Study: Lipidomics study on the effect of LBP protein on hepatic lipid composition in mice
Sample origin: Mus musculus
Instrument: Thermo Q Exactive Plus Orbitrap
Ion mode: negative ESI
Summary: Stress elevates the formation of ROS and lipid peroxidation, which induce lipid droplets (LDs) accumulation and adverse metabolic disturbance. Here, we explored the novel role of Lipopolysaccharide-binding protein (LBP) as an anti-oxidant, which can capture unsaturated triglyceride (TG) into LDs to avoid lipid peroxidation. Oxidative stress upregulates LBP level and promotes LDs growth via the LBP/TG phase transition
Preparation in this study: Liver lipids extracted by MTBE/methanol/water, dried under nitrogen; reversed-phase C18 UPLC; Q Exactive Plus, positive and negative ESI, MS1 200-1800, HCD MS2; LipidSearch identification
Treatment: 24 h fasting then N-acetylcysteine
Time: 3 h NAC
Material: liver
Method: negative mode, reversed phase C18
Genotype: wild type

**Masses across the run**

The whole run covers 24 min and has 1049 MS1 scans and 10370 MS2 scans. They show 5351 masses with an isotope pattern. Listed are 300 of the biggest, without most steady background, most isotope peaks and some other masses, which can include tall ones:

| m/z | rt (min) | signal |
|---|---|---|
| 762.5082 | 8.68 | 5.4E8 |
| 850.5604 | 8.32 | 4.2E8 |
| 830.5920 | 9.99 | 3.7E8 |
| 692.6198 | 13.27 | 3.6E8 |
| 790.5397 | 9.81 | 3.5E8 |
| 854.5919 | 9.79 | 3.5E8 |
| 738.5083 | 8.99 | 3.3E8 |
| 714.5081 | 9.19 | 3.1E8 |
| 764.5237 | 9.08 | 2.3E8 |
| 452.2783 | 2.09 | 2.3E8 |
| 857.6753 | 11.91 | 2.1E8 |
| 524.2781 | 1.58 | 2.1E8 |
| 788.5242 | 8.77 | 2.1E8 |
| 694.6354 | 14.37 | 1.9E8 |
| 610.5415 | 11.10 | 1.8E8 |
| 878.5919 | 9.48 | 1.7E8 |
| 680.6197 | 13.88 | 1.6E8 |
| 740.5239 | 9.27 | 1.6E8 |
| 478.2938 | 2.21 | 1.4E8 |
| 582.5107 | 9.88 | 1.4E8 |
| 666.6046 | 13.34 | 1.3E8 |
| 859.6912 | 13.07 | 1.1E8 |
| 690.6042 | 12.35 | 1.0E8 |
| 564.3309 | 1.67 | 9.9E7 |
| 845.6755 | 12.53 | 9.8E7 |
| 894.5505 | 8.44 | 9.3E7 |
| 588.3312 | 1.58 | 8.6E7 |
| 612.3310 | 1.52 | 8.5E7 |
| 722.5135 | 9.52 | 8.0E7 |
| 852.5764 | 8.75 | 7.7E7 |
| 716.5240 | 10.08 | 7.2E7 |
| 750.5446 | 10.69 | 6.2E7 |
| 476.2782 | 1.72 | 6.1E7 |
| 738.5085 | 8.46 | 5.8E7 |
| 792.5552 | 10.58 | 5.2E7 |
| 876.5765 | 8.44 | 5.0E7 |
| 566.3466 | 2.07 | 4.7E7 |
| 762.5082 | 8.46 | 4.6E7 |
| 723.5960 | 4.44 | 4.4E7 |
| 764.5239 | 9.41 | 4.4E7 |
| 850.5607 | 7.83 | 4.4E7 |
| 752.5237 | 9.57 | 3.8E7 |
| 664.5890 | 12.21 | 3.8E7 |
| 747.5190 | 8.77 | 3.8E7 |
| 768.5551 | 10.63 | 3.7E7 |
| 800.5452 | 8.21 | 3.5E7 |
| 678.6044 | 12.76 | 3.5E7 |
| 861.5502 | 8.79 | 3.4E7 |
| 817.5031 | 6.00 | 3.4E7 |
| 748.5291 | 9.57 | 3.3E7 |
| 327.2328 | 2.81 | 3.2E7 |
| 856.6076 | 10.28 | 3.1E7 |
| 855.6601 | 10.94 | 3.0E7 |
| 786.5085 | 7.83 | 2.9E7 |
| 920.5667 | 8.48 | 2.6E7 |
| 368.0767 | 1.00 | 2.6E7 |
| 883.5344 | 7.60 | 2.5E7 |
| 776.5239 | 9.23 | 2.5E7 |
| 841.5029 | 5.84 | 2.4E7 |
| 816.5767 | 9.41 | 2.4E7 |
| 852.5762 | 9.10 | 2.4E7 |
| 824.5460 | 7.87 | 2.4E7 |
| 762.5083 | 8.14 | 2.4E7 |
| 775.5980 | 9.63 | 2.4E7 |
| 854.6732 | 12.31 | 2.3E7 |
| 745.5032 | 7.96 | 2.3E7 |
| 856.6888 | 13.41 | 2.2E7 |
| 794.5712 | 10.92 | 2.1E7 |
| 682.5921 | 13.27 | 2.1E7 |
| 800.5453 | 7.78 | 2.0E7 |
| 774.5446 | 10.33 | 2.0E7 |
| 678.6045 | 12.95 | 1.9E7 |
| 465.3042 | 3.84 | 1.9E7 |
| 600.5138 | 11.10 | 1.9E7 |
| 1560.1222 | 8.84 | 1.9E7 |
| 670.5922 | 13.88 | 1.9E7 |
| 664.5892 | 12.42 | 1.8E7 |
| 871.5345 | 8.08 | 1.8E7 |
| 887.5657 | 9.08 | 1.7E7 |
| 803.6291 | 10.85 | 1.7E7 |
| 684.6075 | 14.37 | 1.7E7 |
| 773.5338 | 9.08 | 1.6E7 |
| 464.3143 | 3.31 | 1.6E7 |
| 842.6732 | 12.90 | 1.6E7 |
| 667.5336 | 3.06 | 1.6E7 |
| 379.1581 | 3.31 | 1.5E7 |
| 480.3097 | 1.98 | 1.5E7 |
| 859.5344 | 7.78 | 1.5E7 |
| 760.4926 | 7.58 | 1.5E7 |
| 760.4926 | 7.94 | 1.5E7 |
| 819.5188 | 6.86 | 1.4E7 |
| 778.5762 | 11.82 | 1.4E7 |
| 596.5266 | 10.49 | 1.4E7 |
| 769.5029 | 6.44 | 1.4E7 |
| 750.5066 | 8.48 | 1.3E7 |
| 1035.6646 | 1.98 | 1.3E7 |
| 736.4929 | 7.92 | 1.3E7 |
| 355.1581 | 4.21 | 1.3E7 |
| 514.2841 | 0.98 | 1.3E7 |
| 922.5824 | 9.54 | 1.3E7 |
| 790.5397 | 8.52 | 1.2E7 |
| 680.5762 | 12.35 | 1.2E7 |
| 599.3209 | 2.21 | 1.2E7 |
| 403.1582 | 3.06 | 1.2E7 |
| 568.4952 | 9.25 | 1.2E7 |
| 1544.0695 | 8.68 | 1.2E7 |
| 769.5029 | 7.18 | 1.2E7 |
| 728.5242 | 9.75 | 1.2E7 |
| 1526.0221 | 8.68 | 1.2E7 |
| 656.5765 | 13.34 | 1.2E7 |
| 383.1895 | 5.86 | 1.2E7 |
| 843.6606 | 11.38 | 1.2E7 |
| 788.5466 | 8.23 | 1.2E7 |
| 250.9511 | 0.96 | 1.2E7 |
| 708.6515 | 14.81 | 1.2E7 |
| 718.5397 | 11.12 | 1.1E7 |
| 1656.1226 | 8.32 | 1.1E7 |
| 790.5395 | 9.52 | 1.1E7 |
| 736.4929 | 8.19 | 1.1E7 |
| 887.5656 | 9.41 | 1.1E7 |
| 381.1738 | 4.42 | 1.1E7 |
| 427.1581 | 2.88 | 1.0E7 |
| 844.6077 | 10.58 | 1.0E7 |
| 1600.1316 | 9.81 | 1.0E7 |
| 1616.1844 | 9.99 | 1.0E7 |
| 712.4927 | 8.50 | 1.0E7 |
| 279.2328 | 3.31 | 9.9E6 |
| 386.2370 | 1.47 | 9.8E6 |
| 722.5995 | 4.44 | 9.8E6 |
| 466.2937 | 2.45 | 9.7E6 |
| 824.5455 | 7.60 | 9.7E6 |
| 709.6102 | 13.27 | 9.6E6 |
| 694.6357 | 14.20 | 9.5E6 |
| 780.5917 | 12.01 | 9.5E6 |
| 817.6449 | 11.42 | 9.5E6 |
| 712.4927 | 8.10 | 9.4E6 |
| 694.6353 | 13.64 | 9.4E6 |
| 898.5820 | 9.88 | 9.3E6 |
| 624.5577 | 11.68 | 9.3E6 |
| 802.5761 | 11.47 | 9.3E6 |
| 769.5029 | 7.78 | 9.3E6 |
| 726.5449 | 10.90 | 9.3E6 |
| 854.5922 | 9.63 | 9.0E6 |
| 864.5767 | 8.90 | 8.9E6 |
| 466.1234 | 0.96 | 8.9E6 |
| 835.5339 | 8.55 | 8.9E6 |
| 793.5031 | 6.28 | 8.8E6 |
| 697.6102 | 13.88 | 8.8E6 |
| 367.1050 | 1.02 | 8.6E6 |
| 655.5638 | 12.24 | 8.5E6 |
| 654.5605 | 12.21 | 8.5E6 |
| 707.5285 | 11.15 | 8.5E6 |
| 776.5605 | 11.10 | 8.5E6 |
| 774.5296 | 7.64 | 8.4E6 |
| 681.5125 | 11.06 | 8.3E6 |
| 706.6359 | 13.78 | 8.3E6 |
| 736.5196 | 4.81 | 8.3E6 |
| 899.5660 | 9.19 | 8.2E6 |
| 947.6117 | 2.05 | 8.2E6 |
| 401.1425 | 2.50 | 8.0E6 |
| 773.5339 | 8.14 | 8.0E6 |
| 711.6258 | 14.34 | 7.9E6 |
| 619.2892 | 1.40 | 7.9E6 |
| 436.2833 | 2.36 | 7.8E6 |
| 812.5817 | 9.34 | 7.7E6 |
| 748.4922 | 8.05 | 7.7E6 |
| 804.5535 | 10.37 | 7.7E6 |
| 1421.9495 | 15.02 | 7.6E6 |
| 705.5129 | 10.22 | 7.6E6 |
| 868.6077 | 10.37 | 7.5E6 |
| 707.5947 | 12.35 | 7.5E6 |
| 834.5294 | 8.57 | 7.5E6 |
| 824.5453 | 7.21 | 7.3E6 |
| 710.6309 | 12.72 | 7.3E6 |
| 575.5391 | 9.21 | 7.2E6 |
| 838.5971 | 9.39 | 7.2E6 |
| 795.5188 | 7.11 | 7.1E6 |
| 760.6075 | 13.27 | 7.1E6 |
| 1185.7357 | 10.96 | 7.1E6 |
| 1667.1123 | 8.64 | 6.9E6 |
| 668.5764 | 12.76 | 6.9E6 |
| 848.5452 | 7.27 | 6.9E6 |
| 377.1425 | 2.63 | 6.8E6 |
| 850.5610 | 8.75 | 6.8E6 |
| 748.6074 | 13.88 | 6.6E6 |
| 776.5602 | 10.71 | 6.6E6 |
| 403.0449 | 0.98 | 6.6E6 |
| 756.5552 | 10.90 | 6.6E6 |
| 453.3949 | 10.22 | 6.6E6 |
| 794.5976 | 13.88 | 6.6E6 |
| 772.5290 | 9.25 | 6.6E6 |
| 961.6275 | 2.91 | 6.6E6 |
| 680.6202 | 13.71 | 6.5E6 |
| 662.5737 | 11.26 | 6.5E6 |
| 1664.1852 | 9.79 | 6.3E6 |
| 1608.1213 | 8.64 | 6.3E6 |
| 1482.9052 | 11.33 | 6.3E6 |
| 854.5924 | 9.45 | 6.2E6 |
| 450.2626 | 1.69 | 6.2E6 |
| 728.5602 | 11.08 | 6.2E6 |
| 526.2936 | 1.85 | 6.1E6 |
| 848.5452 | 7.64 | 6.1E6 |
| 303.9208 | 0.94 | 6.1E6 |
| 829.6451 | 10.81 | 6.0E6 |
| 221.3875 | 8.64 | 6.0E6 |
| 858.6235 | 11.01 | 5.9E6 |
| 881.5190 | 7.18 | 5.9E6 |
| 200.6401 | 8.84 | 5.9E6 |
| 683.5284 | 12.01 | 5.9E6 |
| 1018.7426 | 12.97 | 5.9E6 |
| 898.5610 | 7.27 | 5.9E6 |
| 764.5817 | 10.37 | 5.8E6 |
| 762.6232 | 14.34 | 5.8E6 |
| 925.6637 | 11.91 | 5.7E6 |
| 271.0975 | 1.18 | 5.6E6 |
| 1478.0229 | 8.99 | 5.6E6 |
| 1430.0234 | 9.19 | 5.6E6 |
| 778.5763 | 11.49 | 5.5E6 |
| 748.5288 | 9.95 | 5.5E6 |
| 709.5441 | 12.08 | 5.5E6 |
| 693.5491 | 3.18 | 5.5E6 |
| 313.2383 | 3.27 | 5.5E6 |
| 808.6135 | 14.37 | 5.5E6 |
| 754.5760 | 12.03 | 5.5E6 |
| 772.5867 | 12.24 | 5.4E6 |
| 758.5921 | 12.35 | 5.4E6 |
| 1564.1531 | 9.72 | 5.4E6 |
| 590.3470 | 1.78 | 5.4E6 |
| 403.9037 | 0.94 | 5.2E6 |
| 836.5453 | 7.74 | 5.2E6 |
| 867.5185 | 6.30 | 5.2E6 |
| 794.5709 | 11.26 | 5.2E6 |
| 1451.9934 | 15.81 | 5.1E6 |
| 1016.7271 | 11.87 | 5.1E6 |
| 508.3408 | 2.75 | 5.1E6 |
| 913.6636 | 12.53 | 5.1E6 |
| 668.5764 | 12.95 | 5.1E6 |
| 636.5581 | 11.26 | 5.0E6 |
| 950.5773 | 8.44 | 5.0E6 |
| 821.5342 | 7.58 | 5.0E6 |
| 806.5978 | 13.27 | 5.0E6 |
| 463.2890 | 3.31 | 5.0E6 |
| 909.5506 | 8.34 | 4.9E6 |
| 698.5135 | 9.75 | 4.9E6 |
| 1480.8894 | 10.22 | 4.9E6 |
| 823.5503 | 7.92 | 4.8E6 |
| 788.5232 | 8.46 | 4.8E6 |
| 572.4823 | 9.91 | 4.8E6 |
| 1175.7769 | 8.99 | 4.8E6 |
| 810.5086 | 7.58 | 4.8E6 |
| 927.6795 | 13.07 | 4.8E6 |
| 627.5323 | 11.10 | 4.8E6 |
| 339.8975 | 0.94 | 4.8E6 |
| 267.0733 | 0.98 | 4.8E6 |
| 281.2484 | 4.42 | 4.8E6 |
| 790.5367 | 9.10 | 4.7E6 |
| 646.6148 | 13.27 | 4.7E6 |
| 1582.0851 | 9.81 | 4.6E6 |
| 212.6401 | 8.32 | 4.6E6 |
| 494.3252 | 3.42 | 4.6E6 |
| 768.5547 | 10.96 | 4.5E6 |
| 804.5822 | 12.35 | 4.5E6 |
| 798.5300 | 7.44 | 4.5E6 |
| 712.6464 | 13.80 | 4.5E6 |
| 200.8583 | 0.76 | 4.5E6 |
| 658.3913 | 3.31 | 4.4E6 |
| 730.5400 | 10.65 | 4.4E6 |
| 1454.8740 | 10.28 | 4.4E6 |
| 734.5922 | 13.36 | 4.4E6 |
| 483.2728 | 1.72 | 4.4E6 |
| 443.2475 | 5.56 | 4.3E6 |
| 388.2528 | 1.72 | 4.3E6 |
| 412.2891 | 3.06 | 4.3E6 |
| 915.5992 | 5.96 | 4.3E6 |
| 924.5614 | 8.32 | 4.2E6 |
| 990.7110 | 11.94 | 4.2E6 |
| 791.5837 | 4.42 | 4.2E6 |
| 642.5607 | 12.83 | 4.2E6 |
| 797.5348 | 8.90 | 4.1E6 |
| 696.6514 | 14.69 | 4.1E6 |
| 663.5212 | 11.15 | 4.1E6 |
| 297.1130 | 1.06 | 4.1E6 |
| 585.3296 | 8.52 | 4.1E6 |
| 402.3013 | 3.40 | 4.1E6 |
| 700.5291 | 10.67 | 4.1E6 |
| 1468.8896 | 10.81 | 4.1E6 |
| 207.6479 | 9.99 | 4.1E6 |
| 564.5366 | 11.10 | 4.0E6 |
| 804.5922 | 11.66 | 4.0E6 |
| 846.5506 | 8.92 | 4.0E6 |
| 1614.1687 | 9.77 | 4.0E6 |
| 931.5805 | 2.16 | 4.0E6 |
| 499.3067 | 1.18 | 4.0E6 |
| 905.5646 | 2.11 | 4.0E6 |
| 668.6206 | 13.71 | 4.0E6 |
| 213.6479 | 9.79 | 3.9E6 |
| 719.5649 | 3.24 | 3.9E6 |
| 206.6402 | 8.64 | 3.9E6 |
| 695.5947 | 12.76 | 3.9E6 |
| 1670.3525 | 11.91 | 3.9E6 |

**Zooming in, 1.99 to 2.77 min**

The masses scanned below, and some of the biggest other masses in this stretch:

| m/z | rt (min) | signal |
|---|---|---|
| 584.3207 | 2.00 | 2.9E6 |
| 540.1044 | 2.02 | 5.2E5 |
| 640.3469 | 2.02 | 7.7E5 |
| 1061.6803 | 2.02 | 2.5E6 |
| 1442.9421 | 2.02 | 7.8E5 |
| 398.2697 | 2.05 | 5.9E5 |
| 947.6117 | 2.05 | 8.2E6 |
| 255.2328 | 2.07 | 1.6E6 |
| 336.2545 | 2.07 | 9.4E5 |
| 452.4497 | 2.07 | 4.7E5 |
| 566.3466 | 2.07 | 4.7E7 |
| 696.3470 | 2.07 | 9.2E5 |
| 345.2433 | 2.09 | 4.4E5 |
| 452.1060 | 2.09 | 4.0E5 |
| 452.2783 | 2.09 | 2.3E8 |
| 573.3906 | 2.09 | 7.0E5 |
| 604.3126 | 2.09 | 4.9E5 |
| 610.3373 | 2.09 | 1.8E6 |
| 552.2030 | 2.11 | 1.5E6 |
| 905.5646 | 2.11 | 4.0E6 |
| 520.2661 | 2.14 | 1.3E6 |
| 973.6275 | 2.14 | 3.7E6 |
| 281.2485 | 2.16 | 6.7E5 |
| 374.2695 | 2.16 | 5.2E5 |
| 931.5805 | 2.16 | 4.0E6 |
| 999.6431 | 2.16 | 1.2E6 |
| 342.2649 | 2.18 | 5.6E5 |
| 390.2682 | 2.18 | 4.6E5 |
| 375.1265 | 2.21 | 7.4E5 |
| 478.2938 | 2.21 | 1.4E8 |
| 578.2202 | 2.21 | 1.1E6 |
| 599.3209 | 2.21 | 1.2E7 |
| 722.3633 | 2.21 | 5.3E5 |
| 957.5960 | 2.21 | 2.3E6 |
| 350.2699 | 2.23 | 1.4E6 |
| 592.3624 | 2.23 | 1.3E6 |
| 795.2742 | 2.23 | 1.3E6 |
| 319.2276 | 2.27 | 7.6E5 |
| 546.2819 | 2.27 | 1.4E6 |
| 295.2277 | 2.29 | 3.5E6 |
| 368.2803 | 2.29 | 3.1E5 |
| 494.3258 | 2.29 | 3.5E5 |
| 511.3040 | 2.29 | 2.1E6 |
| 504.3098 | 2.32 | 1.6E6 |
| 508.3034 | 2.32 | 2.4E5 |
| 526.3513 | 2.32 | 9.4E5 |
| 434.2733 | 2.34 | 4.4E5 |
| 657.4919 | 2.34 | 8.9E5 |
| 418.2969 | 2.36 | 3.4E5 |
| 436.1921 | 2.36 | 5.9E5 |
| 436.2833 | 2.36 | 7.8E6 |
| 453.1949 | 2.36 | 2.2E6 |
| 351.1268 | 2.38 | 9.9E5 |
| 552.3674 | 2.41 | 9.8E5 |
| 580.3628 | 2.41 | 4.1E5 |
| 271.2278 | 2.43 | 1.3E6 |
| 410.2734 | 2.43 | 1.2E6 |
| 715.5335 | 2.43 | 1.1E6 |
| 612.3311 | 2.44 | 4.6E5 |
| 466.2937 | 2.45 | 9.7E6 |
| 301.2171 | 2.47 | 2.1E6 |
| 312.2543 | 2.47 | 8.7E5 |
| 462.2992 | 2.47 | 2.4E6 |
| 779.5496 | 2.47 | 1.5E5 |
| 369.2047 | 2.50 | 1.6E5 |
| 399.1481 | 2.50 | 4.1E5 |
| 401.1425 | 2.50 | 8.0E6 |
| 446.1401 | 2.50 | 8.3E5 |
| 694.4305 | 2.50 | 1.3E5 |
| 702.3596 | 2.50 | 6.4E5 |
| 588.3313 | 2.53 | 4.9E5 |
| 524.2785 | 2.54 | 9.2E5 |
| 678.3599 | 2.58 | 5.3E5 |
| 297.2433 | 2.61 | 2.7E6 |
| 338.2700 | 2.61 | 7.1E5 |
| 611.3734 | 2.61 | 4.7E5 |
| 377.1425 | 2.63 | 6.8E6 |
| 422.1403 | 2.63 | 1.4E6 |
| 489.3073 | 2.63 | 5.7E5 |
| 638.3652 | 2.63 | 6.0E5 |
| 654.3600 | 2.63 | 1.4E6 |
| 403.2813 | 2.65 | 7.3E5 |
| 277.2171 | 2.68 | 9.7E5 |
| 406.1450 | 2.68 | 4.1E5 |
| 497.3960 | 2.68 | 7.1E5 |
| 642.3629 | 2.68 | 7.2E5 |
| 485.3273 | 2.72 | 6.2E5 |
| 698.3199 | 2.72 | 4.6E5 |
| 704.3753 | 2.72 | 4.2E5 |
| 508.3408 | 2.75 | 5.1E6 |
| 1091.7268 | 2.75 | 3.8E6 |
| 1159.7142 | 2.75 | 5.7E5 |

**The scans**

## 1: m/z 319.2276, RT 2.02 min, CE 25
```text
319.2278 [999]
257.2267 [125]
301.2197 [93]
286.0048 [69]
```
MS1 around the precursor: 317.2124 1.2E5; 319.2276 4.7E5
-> Composition C20H31O3-; not identified further.

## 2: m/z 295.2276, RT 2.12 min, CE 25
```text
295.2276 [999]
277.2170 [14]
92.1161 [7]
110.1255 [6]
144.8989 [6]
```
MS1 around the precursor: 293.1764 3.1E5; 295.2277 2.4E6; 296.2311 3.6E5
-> Composition C18H31O3-; not identified further.

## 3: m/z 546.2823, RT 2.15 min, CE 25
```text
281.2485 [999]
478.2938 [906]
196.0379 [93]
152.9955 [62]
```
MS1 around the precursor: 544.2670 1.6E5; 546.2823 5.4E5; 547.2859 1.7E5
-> Tentative composition C24H46NNaO9P-. Another ion of the same compound would help confirm this. (p = 0.86).
Assigned peaks:
- 478.2938: C23H45NO7P- loss of CHNaO2
- 281.2485: C18H33O2-

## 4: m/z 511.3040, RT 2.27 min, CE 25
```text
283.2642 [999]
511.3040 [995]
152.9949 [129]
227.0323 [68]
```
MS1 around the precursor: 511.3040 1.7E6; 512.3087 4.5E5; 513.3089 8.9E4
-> Lipid: LPG 18:0 (C24H49O9P, [M-H]-).
Assigned peaks:
- 511.3040: precursor
- 283.2642: C18H35O2-
- 227.0323: C6H12O7P-
- 152.9949: C3H6O5P-

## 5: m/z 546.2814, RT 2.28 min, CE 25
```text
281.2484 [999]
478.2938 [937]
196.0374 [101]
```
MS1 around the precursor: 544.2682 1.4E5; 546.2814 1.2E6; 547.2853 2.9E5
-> Composition C24H46NNaO9P-; not identified further. Another ion of the same compound would help confirm this. (p = 0.97).
Assigned peaks:
- 478.2938: C23H45NO7P- loss of CHNaO2
- 281.2484: C18H33O2-

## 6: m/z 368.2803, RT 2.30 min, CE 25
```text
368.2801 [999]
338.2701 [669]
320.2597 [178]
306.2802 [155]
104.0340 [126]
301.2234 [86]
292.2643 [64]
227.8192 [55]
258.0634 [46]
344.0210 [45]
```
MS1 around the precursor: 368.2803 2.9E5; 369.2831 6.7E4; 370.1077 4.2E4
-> Tentative composition C21H38NO4-. This spectrum alone may not be enough to confirm it. (p = 0.68).
Assigned peaks:
- 368.2801: precursor
- 338.2701: C20H36NO3- loss of CH2O
- 320.2597: C20H34NO2- loss of CH4O2
- 306.2802: C20H36NO- loss of CH2O3
- 292.2643: C19H34NO- loss of C2H4O3

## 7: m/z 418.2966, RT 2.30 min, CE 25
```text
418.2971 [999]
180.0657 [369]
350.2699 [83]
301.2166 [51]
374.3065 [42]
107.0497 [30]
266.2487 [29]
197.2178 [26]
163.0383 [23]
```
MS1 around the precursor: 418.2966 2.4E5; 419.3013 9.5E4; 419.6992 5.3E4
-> [M-H]- of C25H41NO4; probably Tyr-C16:0, CCCCCCCCCCCCCCCC(=O)NC(Cc1ccc(O)cc1)C(=O)O or a near isomer. (p = 0.82).
Assigned peaks:
- 418.2971: precursor
- 374.3065: C24H40NO2- loss of CO2
- 350.2699: C21H36NO3- loss of C4H4O
- 301.2166: C20H29O2-
- 266.2487: C17H32NO-
- 180.0657: C9H10NO3-
- 107.0497: C7H7O-

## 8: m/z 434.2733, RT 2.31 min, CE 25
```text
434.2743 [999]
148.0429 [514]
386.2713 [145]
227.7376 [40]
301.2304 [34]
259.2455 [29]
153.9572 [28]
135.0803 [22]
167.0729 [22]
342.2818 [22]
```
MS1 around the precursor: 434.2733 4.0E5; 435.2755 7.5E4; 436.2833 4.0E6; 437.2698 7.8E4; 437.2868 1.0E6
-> Ion C25H40NO3S-, likely [M-H]- of C25H41NO3S; structure open. (p = 0.95). Likely class: Carboxylic acids and derivatives.
Assigned peaks:
- 434.2743: precursor
- 259.2455: C16H35S-
- 148.0429: C5H10NO2S-

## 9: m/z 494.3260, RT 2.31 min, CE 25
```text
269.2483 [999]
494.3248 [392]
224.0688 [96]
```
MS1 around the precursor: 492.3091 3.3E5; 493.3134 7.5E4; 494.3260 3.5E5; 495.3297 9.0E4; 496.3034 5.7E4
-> Ion C24H49NO7P-, likely [M-H]- of C24H50NO7P; structure open. (p = 0.91).
Assigned peaks:
- 494.3248: precursor
- 269.2483: C17H33O2-
- 224.0688: C7H15NO5P-

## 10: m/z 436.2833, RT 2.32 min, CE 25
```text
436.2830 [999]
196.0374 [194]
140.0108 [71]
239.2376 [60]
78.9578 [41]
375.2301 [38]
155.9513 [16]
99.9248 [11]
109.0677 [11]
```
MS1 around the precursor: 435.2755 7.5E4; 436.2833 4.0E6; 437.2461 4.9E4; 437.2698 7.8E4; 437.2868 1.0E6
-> Composition C21H43NO6P-; not identified further. (p = 1.00).
Assigned peaks:
- 436.2830: precursor
- 375.2301: C19H36O5P- loss of C2H7NO
- 239.2376: C16H31O-
- 196.0374: C5H11NO5P-
- 140.0108: C2H7NO4P-

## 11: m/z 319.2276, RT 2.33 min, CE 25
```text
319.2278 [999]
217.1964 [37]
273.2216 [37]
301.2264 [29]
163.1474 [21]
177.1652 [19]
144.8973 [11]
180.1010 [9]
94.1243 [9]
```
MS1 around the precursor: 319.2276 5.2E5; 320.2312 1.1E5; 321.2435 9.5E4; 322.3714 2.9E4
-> Tentative composition C20H31O3-. (p = 0.73).
Assigned peaks:
- 319.2278: precursor
- 273.2216: C19H29O- loss of CH2O2
- 217.1964: C16H25-
- 177.1652: C13H21-

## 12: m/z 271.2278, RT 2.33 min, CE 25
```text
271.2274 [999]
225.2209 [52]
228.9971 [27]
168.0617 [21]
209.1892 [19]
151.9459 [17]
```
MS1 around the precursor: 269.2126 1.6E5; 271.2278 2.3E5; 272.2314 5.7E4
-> Tentative composition C16H31O3-.

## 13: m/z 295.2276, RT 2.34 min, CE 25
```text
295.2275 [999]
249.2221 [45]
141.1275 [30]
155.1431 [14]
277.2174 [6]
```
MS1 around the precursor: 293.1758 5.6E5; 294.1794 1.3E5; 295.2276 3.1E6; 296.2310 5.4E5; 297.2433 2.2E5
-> Composition C18H31O3-; not identified further. A better scan would help confirm this. (p = 0.92).
Assigned peaks:
- 295.2275: precursor
- 277.2174: C18H29O2- loss of H2O
- 249.2221: C17H29O- loss of CH2O2
- 155.1431: C10H19O-
- 141.1275: C9H17O-

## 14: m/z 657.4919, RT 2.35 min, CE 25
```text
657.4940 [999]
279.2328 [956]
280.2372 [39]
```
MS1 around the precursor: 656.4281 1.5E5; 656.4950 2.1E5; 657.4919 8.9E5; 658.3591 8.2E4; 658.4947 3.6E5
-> Unknown.

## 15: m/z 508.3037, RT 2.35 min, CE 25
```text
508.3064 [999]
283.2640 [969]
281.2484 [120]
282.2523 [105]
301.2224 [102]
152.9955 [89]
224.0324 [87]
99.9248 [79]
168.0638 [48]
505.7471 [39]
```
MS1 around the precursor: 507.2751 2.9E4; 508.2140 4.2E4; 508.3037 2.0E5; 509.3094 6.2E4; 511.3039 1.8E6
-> Composition C24H47NO8P-; not identified further. (p = 0.98).
Assigned peaks:
- 508.3064: precursor
- 283.2640: C18H35O2-
- 281.2484: C18H33O2-
- 224.0324: C6H11NO6P-
- 152.9955: C3H6O5P-

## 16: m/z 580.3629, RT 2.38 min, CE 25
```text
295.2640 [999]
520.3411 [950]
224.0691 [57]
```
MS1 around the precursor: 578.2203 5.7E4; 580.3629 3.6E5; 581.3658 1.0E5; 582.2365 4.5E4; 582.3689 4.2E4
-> Level 3: LPC 19:1 | C27H54NO7P | [M+HCOO]-.
Assigned peaks:
- 520.3411: C26H51NO7P- loss of C2H4O2
- 295.2640: C19H35O2-
- 224.0691: C7H15NO5P-

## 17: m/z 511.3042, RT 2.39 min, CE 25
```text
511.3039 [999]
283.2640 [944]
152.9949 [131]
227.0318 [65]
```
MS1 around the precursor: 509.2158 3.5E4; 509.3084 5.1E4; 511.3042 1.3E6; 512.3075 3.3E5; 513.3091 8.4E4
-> [M-H]- of LPG 18:0, C24H49O9P (rule-based lipid annotation).
Assigned peaks:
- 511.3039: precursor
- 283.2640: C18H35O2-
- 227.0318: C6H12O7P-
- 152.9949: C3H6O5P-

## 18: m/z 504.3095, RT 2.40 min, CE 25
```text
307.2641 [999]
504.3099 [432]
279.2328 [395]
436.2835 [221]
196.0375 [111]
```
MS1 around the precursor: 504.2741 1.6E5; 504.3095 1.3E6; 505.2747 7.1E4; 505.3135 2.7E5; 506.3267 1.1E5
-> Lipid: LPE 20:2 (C25H48NO7P, [M-H]-).
Assigned peaks:
- 504.3099: precursor
- 436.2835: C21H43NO6P- loss of C4H4O
- 307.2641: C20H35O2-
- 279.2328: C18H31O2-
- 196.0375: C5H11NO5P-

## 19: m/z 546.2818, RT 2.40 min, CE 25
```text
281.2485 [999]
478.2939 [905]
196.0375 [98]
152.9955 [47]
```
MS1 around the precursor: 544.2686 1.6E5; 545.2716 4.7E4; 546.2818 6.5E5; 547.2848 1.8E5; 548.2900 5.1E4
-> Composition C24H46NNaO9P-; not identified further. (p = 0.98). Likely class: Glycerophospholipids. Another ion of the same compound would help confirm this.
Assigned peaks:
- 478.2939: C23H45NO7P- loss of CHNaO2
- 281.2485: C18H33O2-

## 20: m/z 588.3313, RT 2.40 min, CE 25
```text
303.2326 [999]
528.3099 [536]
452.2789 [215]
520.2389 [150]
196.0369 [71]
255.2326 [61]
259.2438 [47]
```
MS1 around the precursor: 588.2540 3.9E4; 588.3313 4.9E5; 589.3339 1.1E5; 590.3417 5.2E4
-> Fragments are those of a lysophosphatidylcholine. Mass fits LPC 20:4, C28H50NO7P, as [M+HCOO]-.
Assigned peaks:
- 528.3099: C27H47NO7P- loss of C2H4O2
- 452.2789: C21H43NO7P-
- 303.2326: C20H31O2-
- 259.2438: C19H31-
- 255.2326: C16H31O2-
- 196.0369: C5H11NO5P-

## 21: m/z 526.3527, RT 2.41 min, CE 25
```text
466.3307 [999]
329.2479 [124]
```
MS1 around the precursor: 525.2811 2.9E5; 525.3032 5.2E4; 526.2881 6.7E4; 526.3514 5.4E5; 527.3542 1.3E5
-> A weak lead: LPC O-16:0, C24H52NO6P, [M+HCOO]-. A better scan would help confirm this. (p = 0.56).
Assigned peaks:
- 466.3307: C23H49NO6P- loss of C2H4O2
- 329.2479: C22H33O2-

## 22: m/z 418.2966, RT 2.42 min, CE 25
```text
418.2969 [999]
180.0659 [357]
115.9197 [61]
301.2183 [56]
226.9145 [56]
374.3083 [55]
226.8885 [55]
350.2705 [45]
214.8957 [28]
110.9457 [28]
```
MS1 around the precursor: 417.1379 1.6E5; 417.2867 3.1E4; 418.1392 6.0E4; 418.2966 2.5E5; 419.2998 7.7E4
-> Tentative composition C25H40NO4-. (p = 0.52).
Assigned peaks:
- 418.2969: precursor
- 350.2705: C21H36NO3- loss of C4H4O
- 180.0659: C9H10NO3-
Structure candidates for C25H41NO4 [M-H]-, most likely first:
- Tyr-C16:0, CCCCCCCCCCCCCCCC(=O)NC(Cc1ccc(O)cc1)C(=O)O, p=44%
- something else, p=56%

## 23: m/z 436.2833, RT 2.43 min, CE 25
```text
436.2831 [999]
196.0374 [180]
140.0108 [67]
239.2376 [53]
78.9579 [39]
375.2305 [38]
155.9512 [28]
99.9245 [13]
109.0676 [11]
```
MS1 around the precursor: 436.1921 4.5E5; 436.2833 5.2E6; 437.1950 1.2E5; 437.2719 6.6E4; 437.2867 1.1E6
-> Composition C21H43NO6P-; not identified further. (p = 1.00). Likely class: Glycerophospholipids.
Assigned peaks:
- 436.2831: precursor
- 375.2305: C19H36O5P- loss of C2H7NO
- 239.2376: C16H31O-
- 196.0374: C5H11NO5P-
- 140.0108: C2H7NO4P-

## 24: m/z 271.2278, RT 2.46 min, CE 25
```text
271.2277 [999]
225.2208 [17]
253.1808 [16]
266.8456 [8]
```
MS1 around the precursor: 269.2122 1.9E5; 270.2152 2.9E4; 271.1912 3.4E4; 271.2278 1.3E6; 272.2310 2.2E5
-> Tentative composition C16H31O3-.

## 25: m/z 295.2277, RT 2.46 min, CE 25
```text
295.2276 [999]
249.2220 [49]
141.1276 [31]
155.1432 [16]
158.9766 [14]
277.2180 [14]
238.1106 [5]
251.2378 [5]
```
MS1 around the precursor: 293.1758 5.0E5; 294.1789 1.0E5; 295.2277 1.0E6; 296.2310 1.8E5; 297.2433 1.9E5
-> Composition C18H31O3-; not identified further. (p = 0.99).
Assigned peaks:
- 295.2276: precursor
- 277.2180: C18H29O2- loss of H2O
- 251.2378: C17H31O- loss of CO2
- 249.2220: C17H29O- loss of CH2O2
- 155.1432: C10H19O-
- 141.1276: C9H17O-

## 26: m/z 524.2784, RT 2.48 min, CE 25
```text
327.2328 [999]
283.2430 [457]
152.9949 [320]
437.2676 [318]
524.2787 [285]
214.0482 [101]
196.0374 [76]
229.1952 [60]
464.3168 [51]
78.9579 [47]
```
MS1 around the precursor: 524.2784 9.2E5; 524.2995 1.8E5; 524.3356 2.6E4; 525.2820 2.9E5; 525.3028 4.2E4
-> [M-H]- of LPE 22:6, C27H44NO7P (rule-based lipid annotation).
Assigned peaks:
- 524.2787: precursor
- 327.2328: C22H31O2-
- 283.2430: C21H31-
- 229.1952: C17H25-
- 214.0482: C5H13NO6P-
- 196.0374: C5H11NO5P-
- 152.9949: C3H6O5P-

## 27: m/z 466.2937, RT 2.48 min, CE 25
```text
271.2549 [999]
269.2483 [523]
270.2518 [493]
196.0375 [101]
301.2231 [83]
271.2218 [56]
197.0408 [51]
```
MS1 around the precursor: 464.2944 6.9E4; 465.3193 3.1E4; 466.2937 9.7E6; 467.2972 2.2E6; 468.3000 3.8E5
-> Fragments are those of a lysophosphatidylethanolamine. Mass fits LPE 17:0, C22H46NO7P, as [M-H]-.
Assigned peaks:
- 269.2483: C17H33O2-
- 196.0375: C5H11NO5P-

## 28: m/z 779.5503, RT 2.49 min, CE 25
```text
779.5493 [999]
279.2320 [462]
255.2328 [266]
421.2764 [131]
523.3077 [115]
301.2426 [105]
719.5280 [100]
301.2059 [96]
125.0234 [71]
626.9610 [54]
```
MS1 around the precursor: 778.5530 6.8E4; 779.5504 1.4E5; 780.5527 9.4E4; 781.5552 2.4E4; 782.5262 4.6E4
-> Precursor loses C2H4O2 to 719.5280.

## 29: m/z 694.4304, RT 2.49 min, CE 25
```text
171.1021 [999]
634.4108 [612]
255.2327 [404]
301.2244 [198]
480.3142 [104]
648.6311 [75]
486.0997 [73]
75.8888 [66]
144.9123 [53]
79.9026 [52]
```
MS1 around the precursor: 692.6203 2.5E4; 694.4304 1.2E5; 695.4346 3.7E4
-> [M+HCOO]- of PC 25:1;O, C33H64NO9P. (p = 0.97).
Assigned peaks:
- 255.2327: C16H31O2-
- 171.1021: C9H15O3-

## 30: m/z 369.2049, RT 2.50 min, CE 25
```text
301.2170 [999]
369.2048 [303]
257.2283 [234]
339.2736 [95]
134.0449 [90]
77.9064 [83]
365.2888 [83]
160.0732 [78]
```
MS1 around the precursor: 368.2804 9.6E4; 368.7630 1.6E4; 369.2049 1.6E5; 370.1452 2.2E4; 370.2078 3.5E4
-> A weak lead: FA 20:5, C20H30O2, [M-H+HCOONa]-. Another ion of the same compound would help confirm this. (p = 0.66).
Assigned peaks:
- 369.2048: precursor
- 301.2170: C20H29O2- loss of CHNaO2

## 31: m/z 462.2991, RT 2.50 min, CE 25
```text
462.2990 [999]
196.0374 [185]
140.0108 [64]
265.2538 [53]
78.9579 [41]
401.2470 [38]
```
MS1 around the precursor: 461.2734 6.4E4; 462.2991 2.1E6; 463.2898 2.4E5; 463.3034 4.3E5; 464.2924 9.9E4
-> Composition C23H45NO6P-; not identified further. (p = 0.99).
Assigned peaks:
- 462.2990: precursor
- 401.2470: C21H38O5P- loss of C2H7NO
- 265.2538: C18H33O-
- 196.0374: C5H11NO5P-
- 140.0108: C2H7NO4P-

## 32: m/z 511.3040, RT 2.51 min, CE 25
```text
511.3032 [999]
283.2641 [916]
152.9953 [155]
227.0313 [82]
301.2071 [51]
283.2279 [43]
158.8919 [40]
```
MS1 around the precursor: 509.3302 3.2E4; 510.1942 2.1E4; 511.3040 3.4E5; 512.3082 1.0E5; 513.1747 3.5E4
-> [M-H]- of LPG 18:0, C24H49O9P (rule-based lipid annotation).
Assigned peaks:
- 511.3032: precursor
- 283.2641: C18H35O2-
- 283.2279: C17H31O3-
- 152.9953: C3H6O5P-

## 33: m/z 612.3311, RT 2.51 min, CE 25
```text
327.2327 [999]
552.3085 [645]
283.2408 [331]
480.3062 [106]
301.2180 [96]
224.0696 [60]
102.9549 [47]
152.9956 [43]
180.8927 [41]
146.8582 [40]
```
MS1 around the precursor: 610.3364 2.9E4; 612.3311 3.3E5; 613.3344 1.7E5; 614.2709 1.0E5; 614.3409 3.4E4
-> [M+HCOO]- of LPC 22:6, C30H50NO7P (rule-based lipid annotation).
Assigned peaks:
- 552.3085: C29H47NO7P- loss of C2H4O2
- 327.2327: C22H31O2-
- 301.2180: C20H29O2-
- 224.0696: C7H15NO5P-
- 152.9956: C3H6O5P-

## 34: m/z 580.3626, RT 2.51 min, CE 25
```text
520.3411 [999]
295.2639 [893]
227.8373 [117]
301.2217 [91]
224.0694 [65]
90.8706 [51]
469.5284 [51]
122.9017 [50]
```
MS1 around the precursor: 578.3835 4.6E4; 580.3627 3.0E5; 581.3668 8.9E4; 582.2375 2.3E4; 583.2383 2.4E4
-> [M+HCOO]- of LPC 19:1, C27H54NO7P (rule-based lipid annotation).
Assigned peaks:
- 520.3411: C26H51NO7P- loss of C2H4O2
- 295.2639: C19H35O2-
- 224.0694: C7H15NO5P-

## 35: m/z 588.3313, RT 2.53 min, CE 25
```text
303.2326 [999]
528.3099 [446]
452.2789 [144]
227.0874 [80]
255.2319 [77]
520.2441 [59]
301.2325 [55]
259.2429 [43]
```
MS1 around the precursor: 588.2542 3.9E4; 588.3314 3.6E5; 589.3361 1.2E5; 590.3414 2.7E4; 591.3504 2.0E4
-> Lipid: LPC 20:4 (C28H50NO7P, [M+HCOO]-). The chain is known only by its carbons and double bonds.
Assigned peaks:
- 528.3099: C27H47NO7P- loss of C2H4O2
- 303.2326: C20H31O2-
- 259.2429: C19H31-
- 255.2319: C16H31O2-
- 227.0874: C18H11-

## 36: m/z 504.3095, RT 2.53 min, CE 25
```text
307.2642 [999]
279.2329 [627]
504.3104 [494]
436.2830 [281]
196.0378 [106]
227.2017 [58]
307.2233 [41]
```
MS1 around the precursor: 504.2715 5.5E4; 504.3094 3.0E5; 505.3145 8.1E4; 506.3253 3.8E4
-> Level 3: LPE 20:2 | C25H48NO7P | [M-H]-. Double-bond position and branching are not determined.
Assigned peaks:
- 504.3104: precursor
- 436.2830: C21H43NO6P- loss of C4H4O
- 307.2642: C20H35O2-
- 279.2329: C18H31O2-
- 227.2017: C14H27O2-
- 196.0378: C5H11NO5P-

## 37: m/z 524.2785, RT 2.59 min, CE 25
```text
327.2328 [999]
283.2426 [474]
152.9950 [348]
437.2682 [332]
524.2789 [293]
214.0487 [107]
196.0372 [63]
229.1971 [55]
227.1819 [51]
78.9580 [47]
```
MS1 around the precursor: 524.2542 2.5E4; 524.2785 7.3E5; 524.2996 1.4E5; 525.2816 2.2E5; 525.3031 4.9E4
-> Level 3: LPE 22:6 | C27H44NO7P | [M-H]-.
Assigned peaks:
- 524.2789: precursor
- 327.2328: C22H31O2-
- 283.2426: C21H31-
- 214.0487: C5H13NO6P-
- 196.0372: C5H11NO5P-
- 152.9950: C3H6O5P-

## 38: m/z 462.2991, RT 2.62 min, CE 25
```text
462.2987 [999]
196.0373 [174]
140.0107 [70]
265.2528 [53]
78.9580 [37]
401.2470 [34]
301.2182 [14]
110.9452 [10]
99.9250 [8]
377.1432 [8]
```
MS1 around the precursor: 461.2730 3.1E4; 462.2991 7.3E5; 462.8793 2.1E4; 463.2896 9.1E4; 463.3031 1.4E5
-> Composition C23H45NO6P-; not identified further. (p = 0.99).
Assigned peaks:
- 462.2987: precursor
- 401.2470: C21H38O5P- loss of C2H7NO
- 265.2528: C18H33O-
- 196.0373: C5H11NO5P-
- 140.0107: C2H7NO4P-
- 78.9580: O3P-

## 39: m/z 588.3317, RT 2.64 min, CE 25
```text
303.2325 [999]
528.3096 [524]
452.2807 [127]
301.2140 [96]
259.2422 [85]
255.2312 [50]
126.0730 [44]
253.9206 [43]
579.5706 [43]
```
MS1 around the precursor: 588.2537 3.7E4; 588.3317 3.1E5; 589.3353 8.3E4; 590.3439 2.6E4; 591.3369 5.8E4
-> [M+HCOO]- of LPC 20:4, C28H50NO7P (rule-based lipid annotation).
Assigned peaks:
- 528.3096: C27H47NO7P- loss of C2H4O2
- 452.2807: C28H38NO4-
- 303.2325: C20H31O2-
- 259.2422: C19H31-

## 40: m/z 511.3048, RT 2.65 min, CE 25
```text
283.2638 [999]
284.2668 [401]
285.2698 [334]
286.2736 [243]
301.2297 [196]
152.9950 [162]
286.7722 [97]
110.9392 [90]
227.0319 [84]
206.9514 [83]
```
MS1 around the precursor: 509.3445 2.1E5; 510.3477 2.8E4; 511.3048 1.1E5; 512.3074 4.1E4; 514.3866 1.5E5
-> Level 3: LPG 18:0 | C24H49O9P | [M-H]-.
Assigned peaks:
- 283.2638: C18H35O2-
- 227.0319: C6H12O7P-
- 152.9950: C3H6O5P-

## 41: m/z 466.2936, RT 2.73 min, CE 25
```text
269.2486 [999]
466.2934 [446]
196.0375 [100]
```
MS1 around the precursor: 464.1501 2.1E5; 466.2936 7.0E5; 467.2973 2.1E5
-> LPE 17:0, C22H46NO7P, [M-H]-; lysophosphatidylethanolamine by its class-specific fragments. The spectrum gives chain length, not branching or attachment site.
Assigned peaks:
- 466.2934: precursor
- 269.2486: C17H33O2-
- 196.0375: C5H11NO5P-

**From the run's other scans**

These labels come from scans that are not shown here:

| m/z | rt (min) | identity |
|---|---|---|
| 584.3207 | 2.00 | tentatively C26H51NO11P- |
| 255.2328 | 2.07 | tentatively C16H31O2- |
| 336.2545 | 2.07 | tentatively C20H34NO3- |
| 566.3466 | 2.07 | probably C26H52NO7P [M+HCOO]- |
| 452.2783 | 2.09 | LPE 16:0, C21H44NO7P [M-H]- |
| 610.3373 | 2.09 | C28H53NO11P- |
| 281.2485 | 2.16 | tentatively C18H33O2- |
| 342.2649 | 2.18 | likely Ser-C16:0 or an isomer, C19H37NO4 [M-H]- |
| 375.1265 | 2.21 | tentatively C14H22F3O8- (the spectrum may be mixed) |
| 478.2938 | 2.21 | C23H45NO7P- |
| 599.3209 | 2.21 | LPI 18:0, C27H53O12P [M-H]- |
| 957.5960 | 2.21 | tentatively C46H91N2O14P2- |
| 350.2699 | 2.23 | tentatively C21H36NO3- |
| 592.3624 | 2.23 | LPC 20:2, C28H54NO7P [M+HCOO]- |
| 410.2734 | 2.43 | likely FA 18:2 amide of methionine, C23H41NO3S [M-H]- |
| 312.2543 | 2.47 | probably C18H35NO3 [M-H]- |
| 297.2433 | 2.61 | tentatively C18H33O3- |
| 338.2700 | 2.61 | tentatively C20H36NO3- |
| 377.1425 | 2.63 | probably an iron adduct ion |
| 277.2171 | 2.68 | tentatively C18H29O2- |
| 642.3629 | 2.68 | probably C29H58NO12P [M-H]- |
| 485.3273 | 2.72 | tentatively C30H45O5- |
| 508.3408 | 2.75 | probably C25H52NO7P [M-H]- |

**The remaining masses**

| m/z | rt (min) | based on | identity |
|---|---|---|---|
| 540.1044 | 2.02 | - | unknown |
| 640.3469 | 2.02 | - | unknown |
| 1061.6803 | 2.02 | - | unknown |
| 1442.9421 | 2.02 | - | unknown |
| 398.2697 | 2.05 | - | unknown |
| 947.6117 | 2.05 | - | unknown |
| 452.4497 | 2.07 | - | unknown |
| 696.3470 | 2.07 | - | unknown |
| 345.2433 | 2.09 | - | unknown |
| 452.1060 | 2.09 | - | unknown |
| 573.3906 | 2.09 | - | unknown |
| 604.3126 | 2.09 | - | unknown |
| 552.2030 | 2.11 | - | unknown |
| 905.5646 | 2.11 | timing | probably [2M-H]- of the molecule that gives 452.2783 (LPE 16:0) |
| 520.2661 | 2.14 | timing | probably [M-H+HCOONa]- of the molecule that gives 452.2783 (LPE 16:0) |
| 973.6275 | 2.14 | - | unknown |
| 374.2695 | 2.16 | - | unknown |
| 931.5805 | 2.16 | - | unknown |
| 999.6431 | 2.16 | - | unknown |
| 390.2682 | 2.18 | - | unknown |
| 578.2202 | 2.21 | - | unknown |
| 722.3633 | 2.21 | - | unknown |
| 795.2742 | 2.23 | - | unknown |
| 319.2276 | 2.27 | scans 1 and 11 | probably C20H31O3- |
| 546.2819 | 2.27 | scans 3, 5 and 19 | tentatively C24H46NNaO9P- |
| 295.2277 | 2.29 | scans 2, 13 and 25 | probably C18H31O3- |
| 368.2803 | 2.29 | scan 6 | tentatively C21H38NO4- |
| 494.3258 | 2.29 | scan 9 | probably C24H50NO7P [M-H]- |
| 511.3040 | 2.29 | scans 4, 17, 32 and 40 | LPG 18:0, C24H49O9P [M-H]- |
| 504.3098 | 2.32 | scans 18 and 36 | LPE 20:2, C25H48NO7P [M-H]- |
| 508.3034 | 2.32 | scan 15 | C24H47NO8P- |
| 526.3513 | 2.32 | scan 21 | tentatively LPC O-16:0, C24H52NO6P [M+HCOO]- |
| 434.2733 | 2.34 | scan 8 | probably C25H41NO3S [M-H]- |
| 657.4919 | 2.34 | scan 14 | unknown |
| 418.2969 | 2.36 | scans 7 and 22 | likely Tyr-C16:0 or an isomer, C25H41NO4 [M-H]- |
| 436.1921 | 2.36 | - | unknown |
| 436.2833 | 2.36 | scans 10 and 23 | C21H43NO6P- |
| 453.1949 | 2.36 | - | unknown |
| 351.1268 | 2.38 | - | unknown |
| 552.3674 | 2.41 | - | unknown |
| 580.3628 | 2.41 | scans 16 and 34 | LPC 19:1, C27H54NO7P [M+HCOO]- |
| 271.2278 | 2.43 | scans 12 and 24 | tentatively C16H31O3- |
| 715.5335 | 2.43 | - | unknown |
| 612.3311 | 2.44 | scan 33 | LPC 22:6, C30H50NO7P [M+HCOO]- |
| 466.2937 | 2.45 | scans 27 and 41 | LPE 17:0, C22H46NO7P [M-H]- |
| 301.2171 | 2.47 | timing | probably [M-H]- of the molecule that gives 369.2047 (tentatively FA 20:5) |
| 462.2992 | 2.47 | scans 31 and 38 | C23H45NO6P- |
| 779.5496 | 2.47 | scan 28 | unknown |
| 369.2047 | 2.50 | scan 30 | tentatively FA 20:5, C20H30O2 [M-H+HCOONa]- |
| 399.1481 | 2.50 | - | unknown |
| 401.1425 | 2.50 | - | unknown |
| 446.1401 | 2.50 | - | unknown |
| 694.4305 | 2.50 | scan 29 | PC 25:1;O, C33H64NO9P [M+HCOO]- |
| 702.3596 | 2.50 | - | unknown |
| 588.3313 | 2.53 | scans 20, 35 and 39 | LPC 20:4, C28H50NO7P [M+HCOO]- |
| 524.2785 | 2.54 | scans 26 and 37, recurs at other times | LPE 22:6, C27H44NO7P [M-H]- (perhaps background, or a peak's tail) |
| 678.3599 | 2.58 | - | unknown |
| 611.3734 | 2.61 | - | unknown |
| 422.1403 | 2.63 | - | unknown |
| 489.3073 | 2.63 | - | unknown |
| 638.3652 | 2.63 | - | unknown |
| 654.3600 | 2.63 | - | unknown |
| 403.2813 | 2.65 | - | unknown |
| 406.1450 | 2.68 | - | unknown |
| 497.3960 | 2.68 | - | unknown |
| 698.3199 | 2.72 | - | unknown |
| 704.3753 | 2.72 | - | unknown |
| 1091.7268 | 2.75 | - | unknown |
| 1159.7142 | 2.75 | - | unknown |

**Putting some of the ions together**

- At 2.09 min, 3 masses probably come from one molecule, LPE 16:0 (C21H44NO7P): 452.2783 [M-H]-, 520.2661 [M-H+HCOONa]- and 905.5646 [2M-H]-.
- At 2.50 min, 2 masses probably come from one molecule, tentatively FA 20:5 (C20H30O2): 369.2047 [M-H+HCOONa]- and 301.2171 [M-H]-.